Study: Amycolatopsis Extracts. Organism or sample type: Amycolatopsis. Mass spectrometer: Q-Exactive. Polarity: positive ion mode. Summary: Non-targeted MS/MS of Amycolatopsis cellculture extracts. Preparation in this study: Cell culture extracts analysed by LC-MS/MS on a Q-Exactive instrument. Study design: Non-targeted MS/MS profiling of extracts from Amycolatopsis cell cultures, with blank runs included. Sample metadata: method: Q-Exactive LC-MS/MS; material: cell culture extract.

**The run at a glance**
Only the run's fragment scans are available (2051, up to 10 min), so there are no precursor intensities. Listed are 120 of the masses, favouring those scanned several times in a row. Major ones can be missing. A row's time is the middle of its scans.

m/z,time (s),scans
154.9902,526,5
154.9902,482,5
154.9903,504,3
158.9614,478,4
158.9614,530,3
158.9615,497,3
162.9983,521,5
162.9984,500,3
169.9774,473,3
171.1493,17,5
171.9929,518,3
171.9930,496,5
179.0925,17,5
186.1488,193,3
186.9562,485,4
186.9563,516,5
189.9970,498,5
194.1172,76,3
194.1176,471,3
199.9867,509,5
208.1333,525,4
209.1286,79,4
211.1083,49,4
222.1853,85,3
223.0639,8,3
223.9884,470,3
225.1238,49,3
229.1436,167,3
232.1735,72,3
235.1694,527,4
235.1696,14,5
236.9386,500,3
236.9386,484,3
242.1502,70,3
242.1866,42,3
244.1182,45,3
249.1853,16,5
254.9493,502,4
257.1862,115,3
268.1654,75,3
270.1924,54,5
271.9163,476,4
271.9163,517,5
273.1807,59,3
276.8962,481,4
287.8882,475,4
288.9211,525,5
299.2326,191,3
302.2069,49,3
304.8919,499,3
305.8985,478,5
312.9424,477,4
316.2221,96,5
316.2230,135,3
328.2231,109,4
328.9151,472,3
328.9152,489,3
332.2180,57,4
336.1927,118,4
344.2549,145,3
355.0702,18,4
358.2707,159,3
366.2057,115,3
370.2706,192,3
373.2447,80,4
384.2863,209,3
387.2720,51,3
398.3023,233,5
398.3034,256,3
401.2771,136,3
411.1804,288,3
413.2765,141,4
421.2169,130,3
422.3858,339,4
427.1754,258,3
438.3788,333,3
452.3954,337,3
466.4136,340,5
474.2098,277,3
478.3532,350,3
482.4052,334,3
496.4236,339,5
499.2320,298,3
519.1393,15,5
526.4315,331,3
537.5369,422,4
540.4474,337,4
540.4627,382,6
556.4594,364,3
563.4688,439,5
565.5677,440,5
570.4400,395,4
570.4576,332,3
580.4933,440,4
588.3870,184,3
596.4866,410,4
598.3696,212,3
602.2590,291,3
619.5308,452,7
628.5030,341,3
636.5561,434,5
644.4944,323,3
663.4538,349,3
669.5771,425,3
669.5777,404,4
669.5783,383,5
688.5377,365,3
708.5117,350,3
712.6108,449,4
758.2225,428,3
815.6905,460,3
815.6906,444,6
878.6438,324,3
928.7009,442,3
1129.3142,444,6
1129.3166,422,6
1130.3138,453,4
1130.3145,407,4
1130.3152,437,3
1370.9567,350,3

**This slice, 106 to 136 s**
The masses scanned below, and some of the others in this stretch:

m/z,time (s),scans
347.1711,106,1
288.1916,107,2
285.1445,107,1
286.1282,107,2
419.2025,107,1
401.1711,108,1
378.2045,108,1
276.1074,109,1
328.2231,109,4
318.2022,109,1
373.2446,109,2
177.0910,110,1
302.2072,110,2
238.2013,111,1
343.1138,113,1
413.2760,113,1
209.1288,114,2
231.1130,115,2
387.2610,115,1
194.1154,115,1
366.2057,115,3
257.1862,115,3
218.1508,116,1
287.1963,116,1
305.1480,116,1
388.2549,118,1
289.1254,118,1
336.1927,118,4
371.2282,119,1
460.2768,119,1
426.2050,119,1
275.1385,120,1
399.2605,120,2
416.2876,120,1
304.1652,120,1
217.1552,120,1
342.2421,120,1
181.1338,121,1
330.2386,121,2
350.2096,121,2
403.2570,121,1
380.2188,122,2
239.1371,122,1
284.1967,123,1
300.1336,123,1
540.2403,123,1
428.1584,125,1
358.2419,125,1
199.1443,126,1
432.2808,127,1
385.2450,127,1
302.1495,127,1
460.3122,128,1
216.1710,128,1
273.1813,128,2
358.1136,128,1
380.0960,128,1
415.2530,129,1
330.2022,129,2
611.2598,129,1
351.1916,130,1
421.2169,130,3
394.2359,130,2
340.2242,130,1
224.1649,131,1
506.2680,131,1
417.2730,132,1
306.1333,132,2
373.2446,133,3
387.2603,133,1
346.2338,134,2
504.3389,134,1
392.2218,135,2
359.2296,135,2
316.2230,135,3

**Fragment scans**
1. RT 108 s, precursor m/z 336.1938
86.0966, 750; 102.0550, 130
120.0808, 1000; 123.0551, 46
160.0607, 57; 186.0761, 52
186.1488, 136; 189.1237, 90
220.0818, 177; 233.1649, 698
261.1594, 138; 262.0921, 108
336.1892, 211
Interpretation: [M+H]+ of C17H25N3O4; a weak lead is Phe-Leu-Gly, CC(C)CC(NC(=O)C(N)Cc1ccccc1)C(=O)NCC(=O)O or something close to it.
Candidates for C17H25N3O4 [M+H]+, with the chance of each:
Phe-Leu-Gly, CC(C)CC(NC(=O)C(N)Cc1ccccc1)C(=O)NCC(=O)O 0.13
Phe-Ile-Gly, CCC(C)C(NC(=O)C(N)Cc1ccccc1)C(=O)NCC(=O)O 0.08
other 0.79
Peak assignments:
336.1892 = C17H26N3O4+ precursor
261.1594 = C15H21N2O2+ loss of C2H5NO2
233.1649 = C14H21N2O+
189.1237 = C8H17N2O3+
186.1488 = C10H20NO2+
186.0761 = C8H12NO4+
160.0607 = C6H10NO4+
123.0551 = C6H7N2O+
120.0808 = C8H10N+
102.0550 = C4H8NO2+
86.0966 = C5H12N+

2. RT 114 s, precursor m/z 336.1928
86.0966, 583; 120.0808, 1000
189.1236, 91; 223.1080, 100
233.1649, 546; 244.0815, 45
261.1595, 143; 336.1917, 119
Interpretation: [M+H]+ of C17H25N3O4; a weak lead is Leu-Phe-Gly, CC(C)CC(N)C(=O)NC(Cc1ccccc1)C(=O)NCC(=O)O or something close to it.
Candidates for C17H25N3O4 [M+H]+, with the chance of each:
Leu-Phe-Gly, CC(C)CC(N)C(=O)NC(Cc1ccccc1)C(=O)NCC(=O)O 0.38
Ile-Phe-Gly, CCC(C)C(N)C(=O)NC(Cc1ccccc1)C(=O)NCC(=O)O 0.07
other 0.55
Peak assignments:
336.1917 = C17H26N3O4+ precursor
261.1595 = C15H21N2O2+ loss of C2H5NO2
233.1649 = C14H21N2O+
223.1080 = C11H15N2O3+
189.1236 = C8H17N2O3+
120.0808 = C8H10N+
86.0966 = C5H12N+

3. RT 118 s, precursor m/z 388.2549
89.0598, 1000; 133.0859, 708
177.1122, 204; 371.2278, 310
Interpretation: Octaethylene glycol, OCCOCCOCCOCCOCCOCCOCCOCCO; C16H34O9, [M+NH4]+. No standard was run.
Candidates for C16H34O9 [M+NH4]+, with the chance of each:
Octaethylene glycol, OCCOCCOCCOCCOCCOCCOCCOCCO 0.92
other 0.08
Peak assignments:
371.2278 = C16H35O9+ loss of NH3
177.1122 = C8H17O4+
133.0859 = C6H13O3+
89.0598 = C4H9O2+

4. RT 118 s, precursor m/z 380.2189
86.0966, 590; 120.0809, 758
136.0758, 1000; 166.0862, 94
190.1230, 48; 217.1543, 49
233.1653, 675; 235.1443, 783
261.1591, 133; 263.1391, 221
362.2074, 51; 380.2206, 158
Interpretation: C19H30N3O5+; most likely C19H29N3O5 as [M+H]+. No structure assigned.
Candidates for C19H29N3O5 [M+H]+, with the chance of each:
Ile-Phe-Thr, CCC(C)C(N)C(=O)NC(Cc1ccccc1)C(=O)NC(C(=O)O)C(C)O 0.22
Leu-Phe-Thr, CC(C)CC(N)C(=O)NC(Cc1ccccc1)C(=O)NC(C(=O)O)C(C)O 0.19
other 0.59
Peak assignments:
380.2206 = C19H30N3O5+ precursor
362.2074 = C19H28N3O4+ loss of H2O
263.1391 = C14H19N2O3+
261.1591 = C15H21N2O2+
235.1443 = C13H19N2O2+
233.1653 = C14H21N2O+
217.1543 = C10H21N2O3+
190.1230 = C12H16NO+
166.0862 = C9H12NO2+
136.0758 = C8H10NO+
120.0809 = C8H10N+
86.0966 = C5H12N+

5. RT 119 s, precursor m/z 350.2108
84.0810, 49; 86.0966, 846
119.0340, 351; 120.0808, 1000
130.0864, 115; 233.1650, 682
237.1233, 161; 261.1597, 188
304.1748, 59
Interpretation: Fragments with one fitting formula: 120.0808 C8H10N+, 86.0966 C5H12N+. Often a marker: 120.0808 (phenylalanine immonium), 86.0966 (leucine or isoleucine immonium); isomers are possible. Ranked ion formulas (unconfirmed): C15H32N3O4S+ 0.12.

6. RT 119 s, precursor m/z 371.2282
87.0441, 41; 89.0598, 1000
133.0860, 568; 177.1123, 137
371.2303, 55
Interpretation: Comes out with scan 3, and the two masses fit one molecule, C16H34O9, as [M+NH4]+ there and [M+H]+ here. Octaethylene glycol, OCCOCCOCCOCCOCCOCCOCCOCCO; C16H34O9, [M+H]+. No standard was run.
Candidates for C16H34O9 [M+H]+, with the chance of each:
Octaethylene glycol, OCCOCCOCCOCCOCCOCCOCCOCCO 0.92
other 0.08
Peak assignments:
371.2303 = C16H35O9+ precursor
177.1123 = C8H17O4+
133.0860 = C6H13O3+
89.0598 = C4H9O2+
87.0441 = C4H7O2+

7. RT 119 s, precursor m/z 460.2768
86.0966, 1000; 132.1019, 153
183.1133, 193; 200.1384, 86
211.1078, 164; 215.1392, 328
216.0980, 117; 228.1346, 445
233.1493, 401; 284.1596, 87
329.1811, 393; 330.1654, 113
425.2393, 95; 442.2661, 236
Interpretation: [M+H]+ of C20H37N5O7; a weak lead is CCC(C)C(NC(=O)C(NC(=O)C(CC(N)=O)NC(=O)C(N)CC(C)C)C(C)O)C(=O)O or something close to it.
Candidates for C20H37N5O7 [M+H]+, with the chance of each:
CCC(C)C(NC(=O)C(NC(=O)C(CC(N)=O)NC(=O)C(N)CC(C)C)C(C)O)C(=O)O 0.15
CC(C)CC(N)C(=O)NC(CC(N)=O)C(=O)NC(C(=O)NC(CC(C)C)C(=O)O)C(C)O (in silico) 0.04
other 0.81
Peak assignments:
442.2661 = C20H36N5O6+ loss of H2O
425.2393 = C20H33N4O6+ loss of H2O + NH3
330.1654 = C14H24N3O6+
329.1811 = C14H25N4O5+
284.1596 = C13H22N3O4+
233.1493 = C10H21N2O4+
228.1346 = C10H18N3O3+
216.0980 = C8H14N3O4+
215.1392 = C10H19N2O3+
211.1078 = C10H15N2O3+
183.1133 = C9H15N2O2+
132.1019 = C6H14NO2+
86.0966 = C5H12N+

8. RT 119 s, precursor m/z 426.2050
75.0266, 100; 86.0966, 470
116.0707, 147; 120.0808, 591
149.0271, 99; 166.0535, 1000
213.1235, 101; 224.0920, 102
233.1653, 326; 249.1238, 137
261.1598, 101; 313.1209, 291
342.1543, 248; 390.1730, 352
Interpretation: C20H32N3O5S+; most likely C20H31N3O5S as [M+H]+. No structure assigned.
Candidates for C20H31N3O5S [M+H]+, with the chance of each:
CC(C)CC(N)C(=O)NC(Cc1ccccc1)C(=O)NC(CCS(C)=O)C(=O)O (in silico) 0.05
CCC(C)C(N)C(=O)NC(Cc1ccccc1)C(=O)NC(CCS(C)=O)C(=O)O (in silico) 0.04
CSCC(O)C(NC(=O)C(Cc1ccccc1)NC(=O)C(N)CC(C)C)C(=O)O (in silico) 0.03
other 0.88
Peak assignments:
313.1209 = C14H21N2O4S+
261.1598 = C15H21N2O2+
249.1238 = C13H17N2O3+
233.1653 = C14H21N2O+
224.0920 = C11H14NO4+
213.1235 = C10H17N2O3+
166.0535 = C5H12NO3S+
149.0271 = C5H9O3S+
120.0808 = C8H10N+
116.0707 = C5H10NO2+
86.0966 = C5H12N+
75.0266 = C3H7S+

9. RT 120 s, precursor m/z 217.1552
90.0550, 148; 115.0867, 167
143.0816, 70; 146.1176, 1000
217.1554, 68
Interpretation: C10H21N2O3+; most likely C10H20N2O3 as [M+H]+. No structure assigned.
Candidates for C10H20N2O3 [M+H]+, with the chance of each:
CCCCOC(=O)C(C)NC(=O)C(C)N (in silico) 0.14
CC(C)COC(=O)C(C)NC(=O)C(C)N 0.10
other 0.76
Peak assignments:
217.1554 = C10H21N2O3+ precursor
146.1176 = C7H16NO2+ loss of C3H5NO
143.0816 = C6H11N2O2+ loss of C4H10O
115.0867 = C5H11N2O+
90.0550 = C3H8NO2+

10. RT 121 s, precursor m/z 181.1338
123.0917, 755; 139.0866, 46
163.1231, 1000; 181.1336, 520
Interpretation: C10H17N2O+; most likely C10H16N2O as [M+H]+. No structure assigned.
Candidates for C10H16N2O [M+H]+, with the chance of each:
2-(5-Isopropyl-pyrazin-2-yl)-propan-2-ol, CC(C)c1cnc(C(C)(C)O)cn1 0.12
other 0.88
Peak assignments:
181.1336 = C10H17N2O+ precursor
163.1231 = C10H15N2+ loss of H2O
139.0866 = C7H11N2O+ loss of C3H6
123.0917 = C7H11N2+ loss of C3H6O

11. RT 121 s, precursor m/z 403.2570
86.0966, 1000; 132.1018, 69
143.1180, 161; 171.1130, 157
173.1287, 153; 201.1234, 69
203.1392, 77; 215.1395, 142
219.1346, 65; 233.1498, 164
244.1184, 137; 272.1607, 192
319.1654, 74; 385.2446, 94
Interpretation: C18H35N4O6+; most likely C18H34N4O6 as [M+H]+. No structure assigned. Likely class: Polypeptides.
Peak assignments:
385.2446 = C18H33N4O5+ loss of H2O
272.1607 = C12H22N3O4+
244.1184 = C11H18NO5+
233.1498 = C10H21N2O4+
219.1346 = C9H19N2O4+
215.1395 = C10H19N2O3+
203.1392 = C9H19N2O3+
201.1234 = C9H17N2O3+
173.1287 = C8H17N2O2+
171.1130 = C8H15N2O2+
143.1180 = C7H15N2O+
132.1018 = C6H14NO2+
86.0966 = C5H12N+

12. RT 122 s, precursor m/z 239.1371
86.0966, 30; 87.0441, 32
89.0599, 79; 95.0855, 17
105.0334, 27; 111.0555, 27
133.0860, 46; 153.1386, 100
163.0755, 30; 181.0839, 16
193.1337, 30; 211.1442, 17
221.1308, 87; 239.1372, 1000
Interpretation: Comes out with scan 9, and the two masses fit one molecule, C10H20N2O3, as [M+H]+ there and [M+Na]+ here. Going by this scan only: Fragments with one fitting formula: 153.1386 C9H17N2+, 95.0855 C7H11+, 89.0599 C4H9O2+, 87.0441 C4H7O2+, 86.0966 C5H12N+. Often a marker: 89.0599 (polyethylene glycol unit), 86.0966 (leucine or isoleucine immonium); isomers are possible.

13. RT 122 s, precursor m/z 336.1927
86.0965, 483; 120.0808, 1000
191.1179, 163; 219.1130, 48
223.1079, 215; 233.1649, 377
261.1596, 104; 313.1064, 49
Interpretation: [M+H]+ of C17H25N3O4; a weak lead is Leu-Phe-Gly, CC(C)CC(N)C(=O)NC(Cc1ccccc1)C(=O)NCC(=O)O or something close to it. Likely class: Polypeptides.
Candidates for C17H25N3O4 [M+H]+, with the chance of each:
Leu-Phe-Gly, CC(C)CC(N)C(=O)NC(Cc1ccccc1)C(=O)NCC(=O)O 0.38
Ile-Phe-Gly, CCC(C)C(N)C(=O)NC(Cc1ccccc1)C(=O)NCC(=O)O 0.07
other 0.55
Peak assignments:
261.1596 = C15H21N2O2+ loss of C2H5NO2
233.1649 = C14H21N2O+
223.1079 = C11H15N2O3+
219.1130 = C12H15N2O2+
191.1179 = C11H15N2O+
120.0808 = C8H10N+
86.0965 = C5H12N+

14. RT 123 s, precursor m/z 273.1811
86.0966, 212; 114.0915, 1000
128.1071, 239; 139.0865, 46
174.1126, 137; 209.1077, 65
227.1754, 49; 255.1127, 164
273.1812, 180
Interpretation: C13H25N2O4+; most likely C13H24N2O4 as [M+H]+. No structure assigned. Likely class: Carboxylic acids and derivatives.
Peak assignments:
273.1812 = C13H25N2O4+ precursor
227.1754 = C12H23N2O2+ loss of CH2O2
174.1126 = C8H16NO3+ loss of C5H9NO
139.0865 = C7H11N2O+
128.1071 = C7H14NO+
114.0915 = C6H12NO+
86.0966 = C5H12N+

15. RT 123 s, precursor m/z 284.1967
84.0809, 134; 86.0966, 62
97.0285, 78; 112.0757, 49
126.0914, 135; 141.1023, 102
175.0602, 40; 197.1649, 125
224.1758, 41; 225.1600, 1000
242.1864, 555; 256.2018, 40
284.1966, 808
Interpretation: C14H26N3O3+; most likely C14H25N3O3 as [M+H]+. No structure assigned.
Candidates for C14H25N3O3 [M+H]+, with the chance of each:
CC(=O)NCCCCC1NC(=O)C(CC(C)C)NC1=O (in silico) 0.13
other 0.87
Peak assignments:
284.1966 = C14H26N3O3+ precursor
256.2018 = C13H26N3O2+ loss of CO
242.1864 = C12H24N3O2+ loss of C2H2O
225.1600 = C12H21N2O2+ loss of C2H5NO
224.1758 = C12H22N3O+ loss of C2H4O2
197.1649 = C11H21N2O+ loss of C3H5NO2
141.1023 = C7H13N2O+
126.0914 = C7H12NO+
112.0757 = C6H10NO+
97.0285 = C5H5O2+
86.0966 = C5H12N+
84.0809 = C5H10N+

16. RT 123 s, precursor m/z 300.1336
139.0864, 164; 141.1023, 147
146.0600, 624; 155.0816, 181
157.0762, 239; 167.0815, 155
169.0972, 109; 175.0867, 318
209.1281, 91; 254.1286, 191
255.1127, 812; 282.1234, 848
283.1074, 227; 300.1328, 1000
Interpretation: C16H18N3O3+; most likely C16H17N3O3 as [M+H]+. No structure assigned.
Candidates for C16H17N3O3 [M+H]+, with the chance of each:
O=C1C2CC3(O)c4ccccc4NC3N2C(=O)C2CCCN12 0.50
O=C1C(CC23OC2Nc2ccccc23)N=C(O)C2CCCN12 (in silico) 0.04
other 0.46
Peak assignments:
300.1328 = C16H18N3O3+ precursor
283.1074 = C16H15N2O3+ loss of NH3
282.1234 = C16H16N3O2+ loss of H2O
255.1127 = C15H15N2O2+ loss of CH3NO
254.1286 = C15H16N3O+ loss of CH2O2
175.0867 = C10H11N2O+
169.0972 = C8H13N2O2+
167.0815 = C8H11N2O2+
157.0762 = C10H9N2+
155.0816 = C7H11N2O2+
146.0600 = C9H8NO+
141.1023 = C7H13N2O+
139.0864 = C7H11N2O+

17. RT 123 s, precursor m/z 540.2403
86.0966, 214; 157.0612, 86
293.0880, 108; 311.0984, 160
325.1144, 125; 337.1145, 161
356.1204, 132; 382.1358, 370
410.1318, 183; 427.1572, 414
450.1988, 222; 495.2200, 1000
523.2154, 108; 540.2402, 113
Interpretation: Precursor loses NH3 to 523.2154, CH3NO to 495.2200. Fragments with one fitting formula: 86.0966 C5H12N+. Often a marker: 86.0966 (leucine or isoleucine immonium); isomers are possible.

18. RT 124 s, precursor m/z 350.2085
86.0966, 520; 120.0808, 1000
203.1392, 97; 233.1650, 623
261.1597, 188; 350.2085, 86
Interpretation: [M+H]+ of C18H27N3O4; a weak lead is Phe-Ile-Ala, CCC(C)C(NC(=O)C(N)Cc1ccccc1)C(=O)NC(C)C(=O)O or something close to it.
Candidates for C18H27N3O4 [M+H]+, with the chance of each:
Phe-Ile-Ala, CCC(C)C(NC(=O)C(N)Cc1ccccc1)C(=O)NC(C)C(=O)O 0.07
Leu-Phe-Ala, CC(C)CC(N)C(=O)NC(Cc1ccccc1)C(=O)NC(C)C(=O)O 0.06
Ile-Phe-Ala, CCC(C)C(N)C(=O)NC(Cc1ccccc1)C(=O)NC(C)C(=O)O 0.04
Phe-Ala-Ile, CCC(C)C(NC(=O)C(C)NC(=O)C(N)Cc1ccccc1)C(=O)O 0.03
other 0.80
Peak assignments:
350.2085 = C18H28N3O4+ precursor
261.1597 = C15H21N2O2+ loss of C3H7NO2
233.1650 = C14H21N2O+
203.1392 = C9H19N2O3+
120.0808 = C8H10N+
86.0966 = C5H12N+

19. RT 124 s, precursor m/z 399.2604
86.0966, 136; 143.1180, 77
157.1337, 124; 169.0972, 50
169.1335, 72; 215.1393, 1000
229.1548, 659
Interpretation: [M+H]+ of C19H34N4O5; a weak lead is CCC(C)C(NC(=O)C1CCCN1C(=O)C(NC(=O)C(C)N)C(C)C)C(=O)O or something close to it.
Candidates for C19H34N4O5 [M+H]+, with the chance of each:
CCC(C)C(NC(=O)C1CCCN1C(=O)C(NC(=O)C(C)N)C(C)C)C(=O)O 0.18
other 0.82
Peak assignments:
229.1548 = C11H21N2O3+
215.1393 = C10H19N2O3+
169.1335 = C9H17N2O+
169.0972 = C8H13N2O2+
157.1337 = C8H17N2O+
143.1180 = C7H15N2O+
86.0966 = C5H12N+

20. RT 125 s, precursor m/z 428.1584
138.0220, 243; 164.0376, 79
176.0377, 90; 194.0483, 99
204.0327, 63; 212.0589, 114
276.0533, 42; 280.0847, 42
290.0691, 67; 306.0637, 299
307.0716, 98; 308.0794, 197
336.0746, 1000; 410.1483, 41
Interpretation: Ranked ion formulas (unconfirmed): C23H23N3NaO4+ 0.08.

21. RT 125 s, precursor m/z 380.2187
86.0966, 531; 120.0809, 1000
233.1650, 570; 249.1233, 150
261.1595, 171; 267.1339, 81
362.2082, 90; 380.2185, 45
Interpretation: C19H30N3O5+; most likely C19H29N3O5 as [M+H]+. No structure assigned.
Candidates for C19H29N3O5 [M+H]+, with the chance of each:
Ile-Phe-Thr, CCC(C)C(N)C(=O)NC(Cc1ccccc1)C(=O)NC(C(=O)O)C(C)O 0.22
Leu-Phe-Thr, CC(C)CC(N)C(=O)NC(Cc1ccccc1)C(=O)NC(C(=O)O)C(C)O 0.19
other 0.59
Peak assignments:
380.2185 = C19H30N3O5+ precursor
362.2082 = C19H28N3O4+ loss of H2O
267.1339 = C13H19N2O4+
261.1595 = C15H21N2O2+
249.1233 = C13H17N2O3+
233.1650 = C14H21N2O+
120.0809 = C8H10N+
86.0966 = C5H12N+

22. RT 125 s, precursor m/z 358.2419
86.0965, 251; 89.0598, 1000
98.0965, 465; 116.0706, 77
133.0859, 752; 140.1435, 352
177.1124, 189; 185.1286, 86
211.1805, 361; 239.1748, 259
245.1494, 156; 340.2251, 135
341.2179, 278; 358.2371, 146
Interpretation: Tentative composition C15H36NO8+. This scan alone may not settle the call.
Peak assignments:
341.2179 = C15H33O8+ loss of NH3
177.1124 = C8H17O4+
133.0859 = C6H13O3+
89.0598 = C4H9O2+

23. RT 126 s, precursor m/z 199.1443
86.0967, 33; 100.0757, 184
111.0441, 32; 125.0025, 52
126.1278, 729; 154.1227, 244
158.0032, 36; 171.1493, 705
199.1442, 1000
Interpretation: C10H19N2O2+; most likely C10H18N2O2 as [M+H]+. No structure assigned.
Candidates for C10H18N2O2 [M+H]+, with the chance of each:
3,6-Diisopropylpiperazine-2,5-dione, CC(C)C1NC(=O)C(C(C)C)NC1=O 0.39
3-ethyl-3-methyl-6-propan-2-ylpiperazine-2,5-dione, CCC1(C)NC(=O)C(C(C)C)NC1=O 0.04
3-propan-2-yl-6-propylpiperazine-2,5-dione, CCCC1NC(=O)C(C(C)C)NC1=O 0.03
other 0.54
Peak assignments:
199.1442 = C10H19N2O2+ precursor
171.1493 = C9H19N2O+ loss of CO
154.1227 = C9H16NO+ loss of CH3NO
126.1278 = C8H16N+ loss of C2H3NO2
111.0441 = C6H7O2+ loss of C4H12N2
100.0757 = C5H10NO+ loss of C5H9NO
86.0967 = C5H12N+

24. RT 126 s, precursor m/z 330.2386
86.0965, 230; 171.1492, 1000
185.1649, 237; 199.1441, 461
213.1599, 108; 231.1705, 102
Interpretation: C16H32N3O4+; most likely C16H31N3O4 as [M+H]+. No structure assigned.
Candidates for C16H31N3O4 [M+H]+, with the chance of each:
Val-Val-Ile, CCC(C)C(NC(=O)C(NC(=O)C(N)C(C)C)C(C)C)C(=O)O 0.23
Val-Val-Leu, CC(C)CC(NC(=O)C(NC(=O)C(N)C(C)C)C(C)C)C(=O)O 0.16
other 0.61
Peak assignments:
231.1705 = C11H23N2O3+ loss of C5H9NO
213.1599 = C11H21N2O2+
199.1441 = C10H19N2O2+
185.1649 = C10H21N2O+
171.1492 = C9H19N2O+
86.0965 = C5H12N+

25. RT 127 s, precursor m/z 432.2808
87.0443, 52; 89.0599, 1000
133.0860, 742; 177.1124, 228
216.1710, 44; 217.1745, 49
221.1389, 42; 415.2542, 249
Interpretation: [M+NH4]+ of C18H38O10, probably Nonaethylene glycol, OCCOCCOCCOCCOCCOCCOCCOCCOCCO.
Candidates for C18H38O10 [M+NH4]+, with the chance of each:
Nonaethylene glycol, OCCOCCOCCOCCOCCOCCOCCOCCOCCO 0.88
other 0.12
Peak assignments:
415.2542 = C18H39O10+ loss of NH3
221.1389 = C10H21O5+
177.1124 = C8H17O4+
133.0860 = C6H13O3+
89.0599 = C4H9O2+
87.0443 = C4H7O2+

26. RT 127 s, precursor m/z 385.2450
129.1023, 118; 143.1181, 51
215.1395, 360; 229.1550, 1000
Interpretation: C18H33N4O5+; most likely C18H32N4O5 as [M+H]+. No structure assigned.
Candidates for C18H32N4O5 [M+H]+, with the chance of each:
CC(C)CC(NC(=O)C1CCCN1C(=O)CNC(=O)C(N)C(C)C)C(=O)O (in silico) 0.06
CCC(C)C(NC(=O)C1CCCN1C(=O)CNC(=O)C(N)C(C)C)C(=O)O (in silico) 0.05
other 0.89
Peak assignments:
229.1550 = C11H21N2O3+
215.1395 = C10H19N2O3+
143.1181 = C7H15N2O+
129.1023 = C6H13N2O+

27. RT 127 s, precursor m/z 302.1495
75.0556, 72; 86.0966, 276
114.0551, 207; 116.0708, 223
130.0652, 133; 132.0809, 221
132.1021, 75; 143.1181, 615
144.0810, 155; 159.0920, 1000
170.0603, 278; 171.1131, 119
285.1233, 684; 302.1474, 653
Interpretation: C16H19N3O3, [M+H]+: trp-pro or an isomer (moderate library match). NC(Cc1c[nH]c2ccccc12)C(=O)N1CCCC1C(=O)O.
Peak assignments:
302.1474 = C16H20N3O3+ precursor
285.1233 = C16H17N2O3+ loss of NH3
170.0603 = C11H8NO+
159.0920 = C10H11N2+
144.0810 = C10H10N+
132.0809 = C9H10N+

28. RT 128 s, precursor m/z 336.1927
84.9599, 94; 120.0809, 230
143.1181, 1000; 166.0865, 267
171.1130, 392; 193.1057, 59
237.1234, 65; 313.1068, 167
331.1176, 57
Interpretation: C17H26N3O4+; most likely C17H25N3O4 as [M+H]+. No structure assigned.
Candidates for C17H25N3O4 [M+H]+, with the chance of each:
Gly-Leu-Phe, CC(C)CC(NC(=O)CN)C(=O)NC(Cc1ccccc1)C(=O)O 0.20
Leu-Gly-Phe, CC(C)CC(N)C(=O)NCC(=O)NC(Cc1ccccc1)C(=O)O 0.05
Val-Ala-Phe, CC(NC(=O)C(N)C(C)C)C(=O)NC(Cc1ccccc1)C(=O)O 0.04
other 0.71
Peak assignments:
237.1234 = C12H17N2O3+ loss of C5H9NO
171.1130 = C8H15N2O2+
166.0865 = C9H12NO2+
143.1181 = C7H15N2O+
120.0809 = C8H10N+

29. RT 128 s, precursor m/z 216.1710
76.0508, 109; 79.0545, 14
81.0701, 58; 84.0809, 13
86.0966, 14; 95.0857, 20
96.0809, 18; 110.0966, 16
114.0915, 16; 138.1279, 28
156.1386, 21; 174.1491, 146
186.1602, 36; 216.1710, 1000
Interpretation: C10H22N3O2+; most likely C10H21N3O2 as [M+H]+. No structure assigned.
Peak assignments:
216.1710 = C10H22N3O2+ precursor
186.1602 = C9H20N3O+ loss of CH2O
174.1491 = C9H20NO2+ loss of CH2N2
156.1386 = C9H18NO+ loss of CH4N2O
138.1279 = C9H16N+ loss of CH6N2O2
114.0915 = C6H12NO+
110.0966 = C7H12N+
96.0809 = C6H10N+
95.0857 = C7H11+
86.0966 = C5H12N+
84.0809 = C5H10N+
81.0701 = C6H9+
79.0545 = C6H7+

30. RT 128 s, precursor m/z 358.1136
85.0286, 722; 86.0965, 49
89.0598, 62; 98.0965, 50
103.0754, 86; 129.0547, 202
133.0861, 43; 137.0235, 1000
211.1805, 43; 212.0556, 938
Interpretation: C15H20NO9+; most likely C15H19NO9 as [M+H]+. No structure assigned.
Peak assignments:
212.0556 = C9H10NO5+
137.0235 = C7H5O3+
133.0861 = C6H13O3+
129.0547 = C6H9O3+
103.0754 = C5H11O2+
98.0965 = C6H12N+
89.0598 = C4H9O2+
86.0965 = C5H12N+
85.0286 = C4H5O2+

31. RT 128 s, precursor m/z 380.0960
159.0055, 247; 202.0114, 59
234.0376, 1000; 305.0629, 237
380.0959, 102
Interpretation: Comes out with scan 30, and the two masses fit one molecule, C15H19NO9, as [M+H]+ there and [M+Na]+ here. So this ion is probably C15H19NNaO9+.
Peak assignments:
380.0959 = C15H19NNaO9+ precursor
305.0629 = C13H14NaO7+ loss of C2H5NO2
234.0376 = C9H9NNaO5+
202.0114 = C8H5NNaO4+
159.0055 = C7H4NaO3+

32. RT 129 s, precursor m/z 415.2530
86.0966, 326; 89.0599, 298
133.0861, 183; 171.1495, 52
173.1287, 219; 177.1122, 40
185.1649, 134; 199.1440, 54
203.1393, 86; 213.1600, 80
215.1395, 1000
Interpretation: Comes out with scan 25, and the two masses fit one molecule, C18H38O10, as [M+NH4]+ there and [M+H]+ here. Without that clue: C19H35N4O6+; most likely C19H34N4O6 as [M+H]+. No structure assigned.
Peak assignments:
215.1395 = C10H19N2O3+
213.1600 = C11H21N2O2+
203.1393 = C9H19N2O3+
199.1440 = C10H19N2O2+
185.1649 = C10H21N2O+
177.1122 = C8H17O4+
173.1287 = C8H17N2O2+
171.1495 = C9H19N2O+
133.0861 = C6H13O3+
89.0599 = C4H9O2+
86.0966 = C5H12N+

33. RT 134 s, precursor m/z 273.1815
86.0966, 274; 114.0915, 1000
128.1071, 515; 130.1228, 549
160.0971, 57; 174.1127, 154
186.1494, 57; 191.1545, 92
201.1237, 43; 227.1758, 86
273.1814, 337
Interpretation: C13H25N2O4+; most likely C13H24N2O4 as [M+H]+. No structure assigned.
Peak assignments:
273.1814 = C13H25N2O4+ precursor
227.1758 = C12H23N2O2+ loss of CH2O2
201.1237 = C9H17N2O3+ loss of C4H8O
191.1545 = C12H19N2+
186.1494 = C10H20NO2+ loss of C3H5NO2
174.1127 = C8H16NO3+ loss of C5H9NO
160.0971 = C7H14NO3+
130.1228 = C7H16NO+
128.1071 = C7H14NO+
114.0915 = C6H12NO+
86.0966 = C5H12N+

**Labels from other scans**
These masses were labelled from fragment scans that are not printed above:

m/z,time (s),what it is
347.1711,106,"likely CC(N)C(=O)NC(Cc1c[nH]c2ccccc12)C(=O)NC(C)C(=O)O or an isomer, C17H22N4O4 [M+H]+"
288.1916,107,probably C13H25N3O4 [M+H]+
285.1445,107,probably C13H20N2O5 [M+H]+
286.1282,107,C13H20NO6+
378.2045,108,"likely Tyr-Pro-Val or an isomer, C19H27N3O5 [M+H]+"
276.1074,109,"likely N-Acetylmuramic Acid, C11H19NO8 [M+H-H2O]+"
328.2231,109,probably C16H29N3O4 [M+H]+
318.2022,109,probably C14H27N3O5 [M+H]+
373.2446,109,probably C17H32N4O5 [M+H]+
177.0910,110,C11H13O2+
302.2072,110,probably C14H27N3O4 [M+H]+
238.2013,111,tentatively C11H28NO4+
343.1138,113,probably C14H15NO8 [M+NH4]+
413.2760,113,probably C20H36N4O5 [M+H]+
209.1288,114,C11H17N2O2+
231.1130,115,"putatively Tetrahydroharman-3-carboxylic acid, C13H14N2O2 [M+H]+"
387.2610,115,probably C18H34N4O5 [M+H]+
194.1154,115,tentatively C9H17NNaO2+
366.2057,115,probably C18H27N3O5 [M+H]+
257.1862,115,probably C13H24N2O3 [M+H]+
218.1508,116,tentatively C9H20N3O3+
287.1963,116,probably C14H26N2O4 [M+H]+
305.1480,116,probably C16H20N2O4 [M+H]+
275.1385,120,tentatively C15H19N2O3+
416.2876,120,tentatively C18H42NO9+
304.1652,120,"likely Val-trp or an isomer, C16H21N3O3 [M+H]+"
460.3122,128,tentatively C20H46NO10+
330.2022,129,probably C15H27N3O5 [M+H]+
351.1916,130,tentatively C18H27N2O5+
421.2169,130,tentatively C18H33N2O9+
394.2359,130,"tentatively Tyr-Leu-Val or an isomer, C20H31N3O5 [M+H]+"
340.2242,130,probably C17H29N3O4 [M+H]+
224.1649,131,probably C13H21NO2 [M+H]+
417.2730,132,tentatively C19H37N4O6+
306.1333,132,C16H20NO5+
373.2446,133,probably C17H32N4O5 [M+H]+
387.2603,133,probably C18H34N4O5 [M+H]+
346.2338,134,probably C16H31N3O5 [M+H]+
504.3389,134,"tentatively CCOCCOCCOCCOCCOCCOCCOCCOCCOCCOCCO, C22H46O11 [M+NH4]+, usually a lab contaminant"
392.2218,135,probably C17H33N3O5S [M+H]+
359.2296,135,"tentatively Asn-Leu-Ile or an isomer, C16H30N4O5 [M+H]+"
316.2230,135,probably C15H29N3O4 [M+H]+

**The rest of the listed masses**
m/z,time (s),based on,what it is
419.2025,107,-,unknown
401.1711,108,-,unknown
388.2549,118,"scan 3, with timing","probably [M+NH4]+ of the molecule that gives 371.2282 (Octaethylene glycol), usually a lab contaminant"
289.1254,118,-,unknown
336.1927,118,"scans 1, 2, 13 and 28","tentatively Phe-Leu-Gly or an isomer, C17H25N3O4 [M+H]+"
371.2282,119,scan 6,"Octaethylene glycol, C16H34O9 [M+H]+, usually a lab contaminant"
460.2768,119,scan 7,"tentatively CCC(C)C(NC(=O)C(NC(=O)C(CC(N)=O)NC(=O)C(N)CC(C)C)C(C)O)C(=O)O or an isomer, C20H37N5O7 [M+H]+"
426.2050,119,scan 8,probably C20H31N3O5S [M+H]+
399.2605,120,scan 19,"tentatively CCC(C)C(NC(=O)C1CCCN1C(=O)C(NC(=O)C(C)N)C(C)C)C(=O)O or an isomer, C19H34N4O5 [M+H]+"
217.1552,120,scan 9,probably C10H20N2O3 [M+H]+
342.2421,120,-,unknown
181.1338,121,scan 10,probably C10H16N2O [M+H]+
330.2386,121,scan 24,probably C16H31N3O4 [M+H]+
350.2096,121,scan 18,"tentatively Phe-Ile-Ala or an isomer, C18H27N3O4 [M+H]+"
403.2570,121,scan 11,probably C18H34N4O6 [M+H]+
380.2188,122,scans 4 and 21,probably C19H29N3O5 [M+H]+
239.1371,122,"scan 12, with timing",probably [M+Na]+ of the molecule that gives 217.1552 (C10H20N2O3)
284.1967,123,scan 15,probably C14H25N3O3 [M+H]+
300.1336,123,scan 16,probably C16H17N3O3 [M+H]+
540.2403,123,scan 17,unknown
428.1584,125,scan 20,unknown
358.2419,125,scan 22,tentatively C15H36NO8+
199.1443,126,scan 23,probably C10H18N2O2 [M+H]+
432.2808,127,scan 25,"likely Nonaethylene glycol, C18H38O10 [M+NH4]+, usually a lab contaminant"
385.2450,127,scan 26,probably C18H32N4O5 [M+H]+
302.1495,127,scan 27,"tentatively trp-pro or an isomer, C16H19N3O3 [M+H]+"
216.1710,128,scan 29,probably C10H21N3O2 [M+H]+
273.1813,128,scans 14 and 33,probably C13H24N2O4 [M+H]+
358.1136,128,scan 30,probably C15H19NO9 [M+H]+
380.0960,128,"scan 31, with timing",probably [M+Na]+ of the molecule that gives 358.1136 (C15H19NO9)
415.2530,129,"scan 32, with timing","probably C19H34N4O6 [M+H]+, though it may just be [M+H]+ of the molecule that gives 432.2808 (likely Nonaethylene glycol), usually a lab contaminant"
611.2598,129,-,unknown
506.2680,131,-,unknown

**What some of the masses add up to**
- At 119 s, 2 masses probably come from one molecule, Octaethylene glycol (C16H34O9), usually a lab contaminant: 371.2282 [M+H]+ and 388.2549 [M+NH4]+.
- At 120 s, 2 masses probably come from one molecule, C10H20N2O3: 217.1552 [M+H]+ and 239.1371 [M+Na]+.
- At 128 s, 2 masses probably come from one molecule, C15H19NO9: 358.1136 [M+H]+ and 380.0960 [M+Na]+.